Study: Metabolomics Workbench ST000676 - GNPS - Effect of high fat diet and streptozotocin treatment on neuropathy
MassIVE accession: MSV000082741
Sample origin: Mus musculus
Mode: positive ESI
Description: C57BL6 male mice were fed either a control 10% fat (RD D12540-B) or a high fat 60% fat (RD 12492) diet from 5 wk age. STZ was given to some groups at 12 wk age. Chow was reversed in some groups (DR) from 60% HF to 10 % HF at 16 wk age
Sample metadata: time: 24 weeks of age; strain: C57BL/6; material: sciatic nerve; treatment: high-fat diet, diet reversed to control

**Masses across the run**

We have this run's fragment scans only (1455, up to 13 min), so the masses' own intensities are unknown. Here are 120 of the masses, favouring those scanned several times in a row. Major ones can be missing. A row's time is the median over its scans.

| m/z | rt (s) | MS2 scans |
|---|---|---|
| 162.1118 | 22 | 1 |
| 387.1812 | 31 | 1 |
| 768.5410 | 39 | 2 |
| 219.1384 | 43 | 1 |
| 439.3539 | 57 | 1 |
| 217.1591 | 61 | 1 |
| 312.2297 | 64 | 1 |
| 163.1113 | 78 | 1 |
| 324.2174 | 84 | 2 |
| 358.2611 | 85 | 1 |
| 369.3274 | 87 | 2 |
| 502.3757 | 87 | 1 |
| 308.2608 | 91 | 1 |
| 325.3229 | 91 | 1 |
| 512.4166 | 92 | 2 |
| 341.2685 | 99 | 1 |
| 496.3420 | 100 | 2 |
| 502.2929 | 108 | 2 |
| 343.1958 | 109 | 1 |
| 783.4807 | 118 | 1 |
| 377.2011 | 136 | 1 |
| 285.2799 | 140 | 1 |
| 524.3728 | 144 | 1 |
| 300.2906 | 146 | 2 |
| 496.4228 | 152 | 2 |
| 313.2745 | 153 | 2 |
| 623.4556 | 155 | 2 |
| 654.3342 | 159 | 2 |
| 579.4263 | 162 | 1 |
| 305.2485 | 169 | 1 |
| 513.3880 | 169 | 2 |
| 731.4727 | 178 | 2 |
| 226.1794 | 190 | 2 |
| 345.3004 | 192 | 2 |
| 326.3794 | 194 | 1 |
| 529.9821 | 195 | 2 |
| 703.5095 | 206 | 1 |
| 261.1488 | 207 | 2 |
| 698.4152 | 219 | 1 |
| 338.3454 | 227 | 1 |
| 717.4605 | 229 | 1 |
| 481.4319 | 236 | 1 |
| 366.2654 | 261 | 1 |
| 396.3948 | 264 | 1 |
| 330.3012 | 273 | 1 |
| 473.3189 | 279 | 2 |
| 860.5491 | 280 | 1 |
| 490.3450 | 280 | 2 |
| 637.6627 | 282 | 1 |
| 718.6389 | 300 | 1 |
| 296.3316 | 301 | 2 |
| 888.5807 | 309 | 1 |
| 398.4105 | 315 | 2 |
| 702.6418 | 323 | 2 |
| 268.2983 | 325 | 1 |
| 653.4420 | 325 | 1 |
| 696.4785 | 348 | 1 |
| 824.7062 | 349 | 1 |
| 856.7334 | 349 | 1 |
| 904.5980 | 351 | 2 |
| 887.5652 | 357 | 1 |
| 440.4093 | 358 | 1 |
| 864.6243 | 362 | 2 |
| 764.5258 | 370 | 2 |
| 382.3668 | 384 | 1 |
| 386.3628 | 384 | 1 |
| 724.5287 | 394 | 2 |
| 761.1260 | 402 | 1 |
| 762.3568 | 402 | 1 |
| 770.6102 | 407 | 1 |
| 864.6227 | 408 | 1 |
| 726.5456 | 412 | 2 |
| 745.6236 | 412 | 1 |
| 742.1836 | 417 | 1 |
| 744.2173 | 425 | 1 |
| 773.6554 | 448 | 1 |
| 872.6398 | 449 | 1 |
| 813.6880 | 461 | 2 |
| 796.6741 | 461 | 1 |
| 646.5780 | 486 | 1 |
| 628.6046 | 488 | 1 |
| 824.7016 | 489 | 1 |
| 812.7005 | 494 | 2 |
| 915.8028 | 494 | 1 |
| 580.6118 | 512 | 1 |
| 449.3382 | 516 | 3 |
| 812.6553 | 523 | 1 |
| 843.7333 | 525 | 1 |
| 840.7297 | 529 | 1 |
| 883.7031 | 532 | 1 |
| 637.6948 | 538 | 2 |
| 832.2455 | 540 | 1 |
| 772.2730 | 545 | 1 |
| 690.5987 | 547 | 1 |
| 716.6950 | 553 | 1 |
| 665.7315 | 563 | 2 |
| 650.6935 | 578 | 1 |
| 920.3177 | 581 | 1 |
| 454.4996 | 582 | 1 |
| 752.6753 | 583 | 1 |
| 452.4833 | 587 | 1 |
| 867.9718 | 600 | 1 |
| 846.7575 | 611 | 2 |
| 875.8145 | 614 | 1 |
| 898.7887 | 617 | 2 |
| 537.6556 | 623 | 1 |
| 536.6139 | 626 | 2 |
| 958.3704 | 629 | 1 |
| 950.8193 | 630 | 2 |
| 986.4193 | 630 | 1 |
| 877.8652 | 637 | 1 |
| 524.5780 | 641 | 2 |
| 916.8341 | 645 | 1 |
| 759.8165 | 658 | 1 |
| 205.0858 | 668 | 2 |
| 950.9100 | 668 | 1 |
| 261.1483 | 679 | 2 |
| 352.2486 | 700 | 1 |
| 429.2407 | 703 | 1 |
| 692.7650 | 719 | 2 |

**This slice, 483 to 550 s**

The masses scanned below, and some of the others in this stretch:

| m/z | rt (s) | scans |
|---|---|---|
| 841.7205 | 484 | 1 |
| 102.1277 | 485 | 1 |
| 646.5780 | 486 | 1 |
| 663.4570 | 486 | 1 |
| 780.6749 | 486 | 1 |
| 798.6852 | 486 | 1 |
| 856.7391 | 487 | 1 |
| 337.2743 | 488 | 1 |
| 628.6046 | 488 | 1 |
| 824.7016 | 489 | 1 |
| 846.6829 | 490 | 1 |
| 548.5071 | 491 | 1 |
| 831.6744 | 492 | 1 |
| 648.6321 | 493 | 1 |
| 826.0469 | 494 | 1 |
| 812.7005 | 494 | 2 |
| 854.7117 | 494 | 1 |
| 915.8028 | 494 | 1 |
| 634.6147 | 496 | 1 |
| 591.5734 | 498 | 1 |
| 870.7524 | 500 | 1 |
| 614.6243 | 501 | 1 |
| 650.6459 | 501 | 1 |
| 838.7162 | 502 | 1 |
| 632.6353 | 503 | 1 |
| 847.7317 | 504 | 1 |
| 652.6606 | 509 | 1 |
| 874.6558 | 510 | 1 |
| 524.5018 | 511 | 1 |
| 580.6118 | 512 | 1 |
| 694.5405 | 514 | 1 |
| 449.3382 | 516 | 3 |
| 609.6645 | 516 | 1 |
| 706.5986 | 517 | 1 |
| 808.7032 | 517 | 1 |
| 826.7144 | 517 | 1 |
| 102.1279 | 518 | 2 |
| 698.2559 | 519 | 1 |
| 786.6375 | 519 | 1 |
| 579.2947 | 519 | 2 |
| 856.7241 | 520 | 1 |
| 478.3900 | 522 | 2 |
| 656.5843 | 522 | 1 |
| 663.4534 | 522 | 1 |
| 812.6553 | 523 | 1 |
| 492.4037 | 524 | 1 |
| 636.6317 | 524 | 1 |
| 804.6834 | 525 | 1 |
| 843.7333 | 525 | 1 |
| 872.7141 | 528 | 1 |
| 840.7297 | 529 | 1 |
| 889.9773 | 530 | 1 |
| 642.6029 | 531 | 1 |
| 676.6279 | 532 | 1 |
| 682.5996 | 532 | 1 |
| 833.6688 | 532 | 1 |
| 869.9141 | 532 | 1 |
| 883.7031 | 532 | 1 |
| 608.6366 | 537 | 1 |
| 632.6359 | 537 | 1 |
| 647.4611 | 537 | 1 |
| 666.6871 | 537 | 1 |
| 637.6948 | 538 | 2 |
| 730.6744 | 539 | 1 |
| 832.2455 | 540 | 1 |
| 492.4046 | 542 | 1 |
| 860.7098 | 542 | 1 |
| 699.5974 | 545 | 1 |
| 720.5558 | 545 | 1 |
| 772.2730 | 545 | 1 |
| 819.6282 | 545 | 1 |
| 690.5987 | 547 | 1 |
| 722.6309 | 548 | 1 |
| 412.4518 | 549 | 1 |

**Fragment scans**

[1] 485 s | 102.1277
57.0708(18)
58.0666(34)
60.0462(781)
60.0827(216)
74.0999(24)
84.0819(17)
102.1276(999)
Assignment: Ion formula probably C6H16N+.

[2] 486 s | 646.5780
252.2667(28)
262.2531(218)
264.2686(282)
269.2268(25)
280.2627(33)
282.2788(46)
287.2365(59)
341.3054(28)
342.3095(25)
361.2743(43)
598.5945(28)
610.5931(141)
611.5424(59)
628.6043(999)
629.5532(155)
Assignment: The ion is C41H76NO4+. Some main peaks are unassigned, so the spectrum may be mixed.

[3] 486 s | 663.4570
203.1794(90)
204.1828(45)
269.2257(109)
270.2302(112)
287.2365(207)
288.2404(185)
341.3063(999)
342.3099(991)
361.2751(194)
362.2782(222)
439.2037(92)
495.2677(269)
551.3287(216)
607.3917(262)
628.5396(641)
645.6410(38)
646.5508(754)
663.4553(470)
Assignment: Ion formula probably C42H64O4P+.

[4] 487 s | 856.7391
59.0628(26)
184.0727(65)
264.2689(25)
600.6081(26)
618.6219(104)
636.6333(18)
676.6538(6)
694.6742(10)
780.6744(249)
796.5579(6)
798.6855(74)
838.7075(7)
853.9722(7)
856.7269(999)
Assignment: Ion formula probably C54H98NO6+. This scan alone may not settle the call.

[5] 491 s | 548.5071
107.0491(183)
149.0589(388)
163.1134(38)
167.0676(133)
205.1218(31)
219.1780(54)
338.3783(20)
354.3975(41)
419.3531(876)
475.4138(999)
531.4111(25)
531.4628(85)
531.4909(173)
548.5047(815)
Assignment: [M+NH4]+ of C35H62O3; probably Irganox 1076, CCCCCCCCCCCCCCCCCCOC(=O)CCc1cc(C(C)(C)C)c(O)c(C(C)(C)C)c1 or a near isomer.
Fragment ions: 548.5047 = precursor | 475.4138 = C31H55O3+ | 419.3531 = C27H47O3+ | 149.0589 = C9H9O2+ | 107.0491 = C7H7O+

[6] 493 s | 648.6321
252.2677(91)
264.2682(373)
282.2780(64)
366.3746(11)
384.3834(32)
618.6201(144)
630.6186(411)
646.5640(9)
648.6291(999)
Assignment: ceramide; Cer 18:1;O2/24:1; C42H81NO3; [M+H]+.
Fragment ions: 648.6291 = precursor | 630.6186 = C42H80NO2+ | 618.6201 = C41H80NO2+ | 384.3834 = C24H50NO2+ | 282.2780 = C18H36NO+ | 264.2682 = C18H34N+ | 252.2677 = C17H34N+

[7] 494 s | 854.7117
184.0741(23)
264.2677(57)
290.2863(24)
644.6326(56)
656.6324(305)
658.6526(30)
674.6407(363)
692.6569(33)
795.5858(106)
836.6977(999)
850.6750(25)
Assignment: A weak lead: HexCer 44:2;O3, C50H95NO9, [M+H]+.
Fragment ions: 836.6977 = C50H94NO8+ | 674.6407 = C44H84NO3+ | 656.6324 = C44H82NO2+ | 644.6326 = C43H82NO2+ | 264.2677 = C18H34N+

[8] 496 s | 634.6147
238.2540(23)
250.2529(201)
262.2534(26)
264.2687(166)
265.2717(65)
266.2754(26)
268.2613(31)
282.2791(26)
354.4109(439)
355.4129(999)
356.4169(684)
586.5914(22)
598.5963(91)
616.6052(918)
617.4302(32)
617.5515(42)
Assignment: The ion is C41H80NO3+. Class: Sphingolipids.
Fragment ions: 616.6052 = C41H78NO2+ | 354.4109 = C24H52N+ | 264.2687 = C18H34N+ | 250.2529 = C17H32N+

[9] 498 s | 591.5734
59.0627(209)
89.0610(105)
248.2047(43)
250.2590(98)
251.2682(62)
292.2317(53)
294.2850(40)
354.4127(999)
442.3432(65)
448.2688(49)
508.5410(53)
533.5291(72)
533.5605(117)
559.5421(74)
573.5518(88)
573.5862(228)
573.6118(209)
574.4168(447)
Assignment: Ion formula probably C39H75O3+. Another ion of the same compound would help confirm this.

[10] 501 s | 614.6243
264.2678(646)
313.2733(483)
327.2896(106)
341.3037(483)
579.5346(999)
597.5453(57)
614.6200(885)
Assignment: Ion formula probably C42H80NO+. Another ion of the same compound would help confirm this. Some main peaks are unassigned, so the spectrum may be mixed.

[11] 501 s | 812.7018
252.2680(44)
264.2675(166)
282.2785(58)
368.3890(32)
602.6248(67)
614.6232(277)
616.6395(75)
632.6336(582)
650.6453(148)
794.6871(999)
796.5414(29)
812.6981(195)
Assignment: The ion is C48H94NO8+. Class: Sphingolipids.
Fragment ions: 812.6981 = precursor | 794.6871 = C48H92NO7+ | 650.6453 = C42H84NO3+ | 632.6336 = C42H82NO2+ | 616.6395 = C42H82NO+ | 614.6232 = C42H80NO+ | 602.6248 = C41H80NO+ | 282.2785 = C18H36NO+ | 264.2675 = C18H34N+ | 252.2680 = C17H34N+

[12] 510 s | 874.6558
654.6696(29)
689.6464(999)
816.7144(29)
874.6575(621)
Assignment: Level 3: PS 42:1 | C48H92NO10P | [M+H]+.
Fragment ions: 874.6575 = precursor | 689.6464 = C45H85O4+

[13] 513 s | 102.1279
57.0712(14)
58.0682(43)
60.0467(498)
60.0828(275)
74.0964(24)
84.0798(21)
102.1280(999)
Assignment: Ion formula probably C6H16N+.

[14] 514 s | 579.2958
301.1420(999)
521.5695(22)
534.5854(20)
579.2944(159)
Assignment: The ion is C32H44NaO8+. This scan alone may not settle the call.

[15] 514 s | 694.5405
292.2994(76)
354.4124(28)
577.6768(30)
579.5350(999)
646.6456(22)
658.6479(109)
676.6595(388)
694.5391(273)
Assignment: The ion is C37H77NO8P+.

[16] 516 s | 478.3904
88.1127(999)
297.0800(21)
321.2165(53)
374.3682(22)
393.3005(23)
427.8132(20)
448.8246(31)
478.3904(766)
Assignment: Ion formula probably C29H52NO4+. Class: Steroids and steroid derivatives.
Fragment ions: 478.3904 = precursor | 88.1127 = C5H14N+

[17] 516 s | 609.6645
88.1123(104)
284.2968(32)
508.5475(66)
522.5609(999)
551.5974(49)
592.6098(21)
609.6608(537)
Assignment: Reads as inorganic or metal-containing ion.

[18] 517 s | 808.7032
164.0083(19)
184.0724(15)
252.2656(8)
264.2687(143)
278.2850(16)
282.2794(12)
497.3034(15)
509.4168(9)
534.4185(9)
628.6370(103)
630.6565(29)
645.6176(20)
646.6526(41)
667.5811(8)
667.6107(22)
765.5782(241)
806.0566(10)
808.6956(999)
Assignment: Ion formula probably C49H94NO7+.
Fragment ions: 808.6956 = precursor | 646.6526 = C43H84NO2+ | 645.6176 = C43H81O3+ | 630.6565 = C43H84NO+ | 628.6370 = C43H82NO+ | 282.2794 = C18H36NO+ | 278.2850 = C19H36N+ | 264.2687 = C18H34N+

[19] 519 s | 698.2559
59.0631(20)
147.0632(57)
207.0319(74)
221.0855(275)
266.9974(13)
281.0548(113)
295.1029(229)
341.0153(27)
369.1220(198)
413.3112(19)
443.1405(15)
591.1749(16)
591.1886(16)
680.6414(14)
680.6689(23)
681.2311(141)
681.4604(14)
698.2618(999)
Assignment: Reads as siloxane background ion.

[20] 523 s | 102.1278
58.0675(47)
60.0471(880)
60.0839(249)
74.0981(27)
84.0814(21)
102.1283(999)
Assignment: Ion formula probably C6H16N+. Some main peaks are unassigned, so the spectrum may be mixed.

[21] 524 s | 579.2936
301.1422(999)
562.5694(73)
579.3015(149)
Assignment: The ion is C32H44NaO8+.

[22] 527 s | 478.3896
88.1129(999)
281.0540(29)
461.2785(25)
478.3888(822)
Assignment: Ion formula probably C29H52NO4+.
Fragment ions: 478.3888 = precursor | 88.1129 = C5H14N+

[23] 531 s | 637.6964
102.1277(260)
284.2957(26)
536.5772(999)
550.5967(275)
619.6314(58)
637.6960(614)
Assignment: Reads as inorganic or metal-containing ion.

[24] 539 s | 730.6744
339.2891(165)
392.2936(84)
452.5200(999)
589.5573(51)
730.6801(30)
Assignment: Candidate ion formulas, none certain: C47H88NO4+ 0.74. Under C47H88NO4+: assigned ions: 589.5573 C39H73O3+, 452.5200 C31H66N+, 339.2891 C21H39O3+.

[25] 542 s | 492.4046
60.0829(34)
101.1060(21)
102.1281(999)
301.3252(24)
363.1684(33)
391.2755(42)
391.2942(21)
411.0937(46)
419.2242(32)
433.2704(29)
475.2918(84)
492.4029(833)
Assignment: Ion formula probably C30H54NO4+. This scan alone may not settle the call.
Fragment ions: 492.4029 = precursor | 102.1281 = C6H16N+

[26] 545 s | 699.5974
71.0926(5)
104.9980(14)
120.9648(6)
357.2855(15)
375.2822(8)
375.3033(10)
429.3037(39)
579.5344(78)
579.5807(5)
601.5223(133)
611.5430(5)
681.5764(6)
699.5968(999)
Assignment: Reads as inorganic or metal-containing ion.

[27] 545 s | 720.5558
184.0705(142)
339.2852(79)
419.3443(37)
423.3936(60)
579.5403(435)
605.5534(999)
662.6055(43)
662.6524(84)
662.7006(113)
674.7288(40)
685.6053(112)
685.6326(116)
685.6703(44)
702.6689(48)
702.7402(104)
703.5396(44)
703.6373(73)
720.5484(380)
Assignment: The ion is C39H79NO8P+.

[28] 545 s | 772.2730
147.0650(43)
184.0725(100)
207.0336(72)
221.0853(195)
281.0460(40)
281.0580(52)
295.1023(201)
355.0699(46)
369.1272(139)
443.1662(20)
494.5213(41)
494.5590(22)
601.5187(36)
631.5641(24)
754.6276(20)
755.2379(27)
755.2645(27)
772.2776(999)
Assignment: Reads as siloxane background ion.

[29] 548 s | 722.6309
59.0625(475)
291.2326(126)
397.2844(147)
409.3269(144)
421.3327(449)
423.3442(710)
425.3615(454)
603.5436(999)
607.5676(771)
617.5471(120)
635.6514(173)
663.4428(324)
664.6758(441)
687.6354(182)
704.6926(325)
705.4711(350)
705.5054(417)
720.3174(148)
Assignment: The ion is C44H84NO6+. This scan alone may not settle the call.
Fragment ions: 617.5471 = C40H73O4+ | 607.5676 = C39H75O4+ | 425.3615 = C26H49O4+ | 423.3442 = C26H47O4+ | 421.3327 = C26H45O4+ | 397.2844 = C22H39NO5+• | 291.2326 = C19H31O2+

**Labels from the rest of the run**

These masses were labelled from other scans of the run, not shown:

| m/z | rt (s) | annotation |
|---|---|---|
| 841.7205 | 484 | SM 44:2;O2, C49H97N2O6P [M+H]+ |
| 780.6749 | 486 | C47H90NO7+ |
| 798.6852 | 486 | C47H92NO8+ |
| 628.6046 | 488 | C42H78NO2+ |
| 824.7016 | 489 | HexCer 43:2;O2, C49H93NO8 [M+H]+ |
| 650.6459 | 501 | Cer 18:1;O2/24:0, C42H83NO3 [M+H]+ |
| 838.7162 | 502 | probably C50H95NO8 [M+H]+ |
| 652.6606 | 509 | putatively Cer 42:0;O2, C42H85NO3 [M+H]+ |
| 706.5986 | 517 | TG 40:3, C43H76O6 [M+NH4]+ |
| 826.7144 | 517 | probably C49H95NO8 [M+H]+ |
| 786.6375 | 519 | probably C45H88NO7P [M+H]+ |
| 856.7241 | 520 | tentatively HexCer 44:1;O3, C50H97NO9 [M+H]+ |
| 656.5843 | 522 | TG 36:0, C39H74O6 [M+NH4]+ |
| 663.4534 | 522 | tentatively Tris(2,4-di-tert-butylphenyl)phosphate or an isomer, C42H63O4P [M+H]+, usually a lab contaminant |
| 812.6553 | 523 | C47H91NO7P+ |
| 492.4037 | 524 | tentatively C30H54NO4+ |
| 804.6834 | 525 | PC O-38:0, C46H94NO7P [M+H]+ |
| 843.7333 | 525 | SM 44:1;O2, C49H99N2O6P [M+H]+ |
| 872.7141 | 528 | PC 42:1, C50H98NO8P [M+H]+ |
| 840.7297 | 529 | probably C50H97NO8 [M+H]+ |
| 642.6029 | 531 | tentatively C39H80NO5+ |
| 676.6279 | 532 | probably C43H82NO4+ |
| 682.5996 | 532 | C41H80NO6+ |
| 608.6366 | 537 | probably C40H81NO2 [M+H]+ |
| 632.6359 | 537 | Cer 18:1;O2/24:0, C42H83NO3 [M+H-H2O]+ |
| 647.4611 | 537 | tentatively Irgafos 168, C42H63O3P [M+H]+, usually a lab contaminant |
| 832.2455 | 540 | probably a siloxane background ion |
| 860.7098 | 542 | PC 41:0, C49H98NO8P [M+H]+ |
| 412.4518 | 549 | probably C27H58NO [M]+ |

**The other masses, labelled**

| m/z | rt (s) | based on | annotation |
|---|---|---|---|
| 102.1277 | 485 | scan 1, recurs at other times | tentatively C6H16N+ (perhaps background, or a peak's tail) |
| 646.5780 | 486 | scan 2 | probably C41H76NO4+ (the spectrum may be mixed) |
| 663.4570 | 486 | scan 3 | tentatively C42H64O4P+ |
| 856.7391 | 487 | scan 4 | tentatively C54H98NO6+ |
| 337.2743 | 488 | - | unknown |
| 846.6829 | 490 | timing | probably [M+Na]+ of the molecule that gives 824.7016 (HexCer 43:2;O2) |
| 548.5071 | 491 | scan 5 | likely Irganox 1076 or an isomer, C35H62O3 [M+NH4]+, usually a lab contaminant |
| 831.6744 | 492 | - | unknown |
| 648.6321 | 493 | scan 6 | Cer 18:1;O2/24:1, C42H81NO3 [M+H]+ |
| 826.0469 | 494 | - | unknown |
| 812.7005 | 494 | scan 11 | C48H94NO8+ |
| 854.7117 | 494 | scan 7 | tentatively HexCer 44:2;O3, C50H95NO9 [M+H]+ |
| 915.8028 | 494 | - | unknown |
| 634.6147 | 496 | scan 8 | C41H80NO3+ |
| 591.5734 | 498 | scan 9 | tentatively C39H75O3+ |
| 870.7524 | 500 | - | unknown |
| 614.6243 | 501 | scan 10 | tentatively C42H80NO+ (the spectrum may be mixed) |
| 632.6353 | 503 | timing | probably [M+H-H2O]+ of the molecule that gives 650.6459 (Cer 18:1;O2/24:0) |
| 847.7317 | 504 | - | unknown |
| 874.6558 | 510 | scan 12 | PS 42:1, C48H92NO10P [M+H]+ |
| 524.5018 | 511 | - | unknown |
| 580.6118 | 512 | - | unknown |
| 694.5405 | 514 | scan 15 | probably C37H77NO8P+ |
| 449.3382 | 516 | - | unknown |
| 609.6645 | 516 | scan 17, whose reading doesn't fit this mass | unknown |
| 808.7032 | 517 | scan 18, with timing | probably [M+H-H2O]+ of the molecule that gives 826.7144 (C49H95NO8) |
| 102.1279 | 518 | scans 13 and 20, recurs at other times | tentatively C6H16N+ (perhaps background, or a peak's tail) |
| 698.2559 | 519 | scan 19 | probably a siloxane background ion |
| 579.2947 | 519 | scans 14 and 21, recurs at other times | probably C32H44NaO8+ (perhaps background, or a peak's tail) |
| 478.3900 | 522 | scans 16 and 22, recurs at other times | tentatively C29H52NO4+ (perhaps background, or a peak's tail) |
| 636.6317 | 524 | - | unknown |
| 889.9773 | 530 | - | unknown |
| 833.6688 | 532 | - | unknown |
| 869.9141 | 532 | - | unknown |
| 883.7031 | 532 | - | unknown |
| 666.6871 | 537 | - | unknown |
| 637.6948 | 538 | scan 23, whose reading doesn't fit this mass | unknown |
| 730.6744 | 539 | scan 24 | unknown |
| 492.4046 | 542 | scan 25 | tentatively C30H54NO4+ |
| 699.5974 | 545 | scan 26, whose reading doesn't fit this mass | unknown |
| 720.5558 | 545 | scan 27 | probably C39H79NO8P+ |
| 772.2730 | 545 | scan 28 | probably a siloxane background ion |
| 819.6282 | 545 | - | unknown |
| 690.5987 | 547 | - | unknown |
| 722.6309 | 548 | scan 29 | probably C44H84NO6+ |

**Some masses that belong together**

- At 489 s, 2 masses probably come from one molecule, HexCer 43:2;O2 (C49H93NO8): 824.7016 [M+H]+ and 846.6829 [M+Na]+.
- At 501 s, 2 masses probably come from one molecule, Cer 18:1;O2/24:0 (C42H83NO3): 650.6459 [M+H]+ and 632.6353 [M+H-H2O]+.
- At 517 s, 2 masses probably come from one molecule, C49H95NO8: 826.7144 [M+H]+ and 808.7032 [M+H-H2O]+.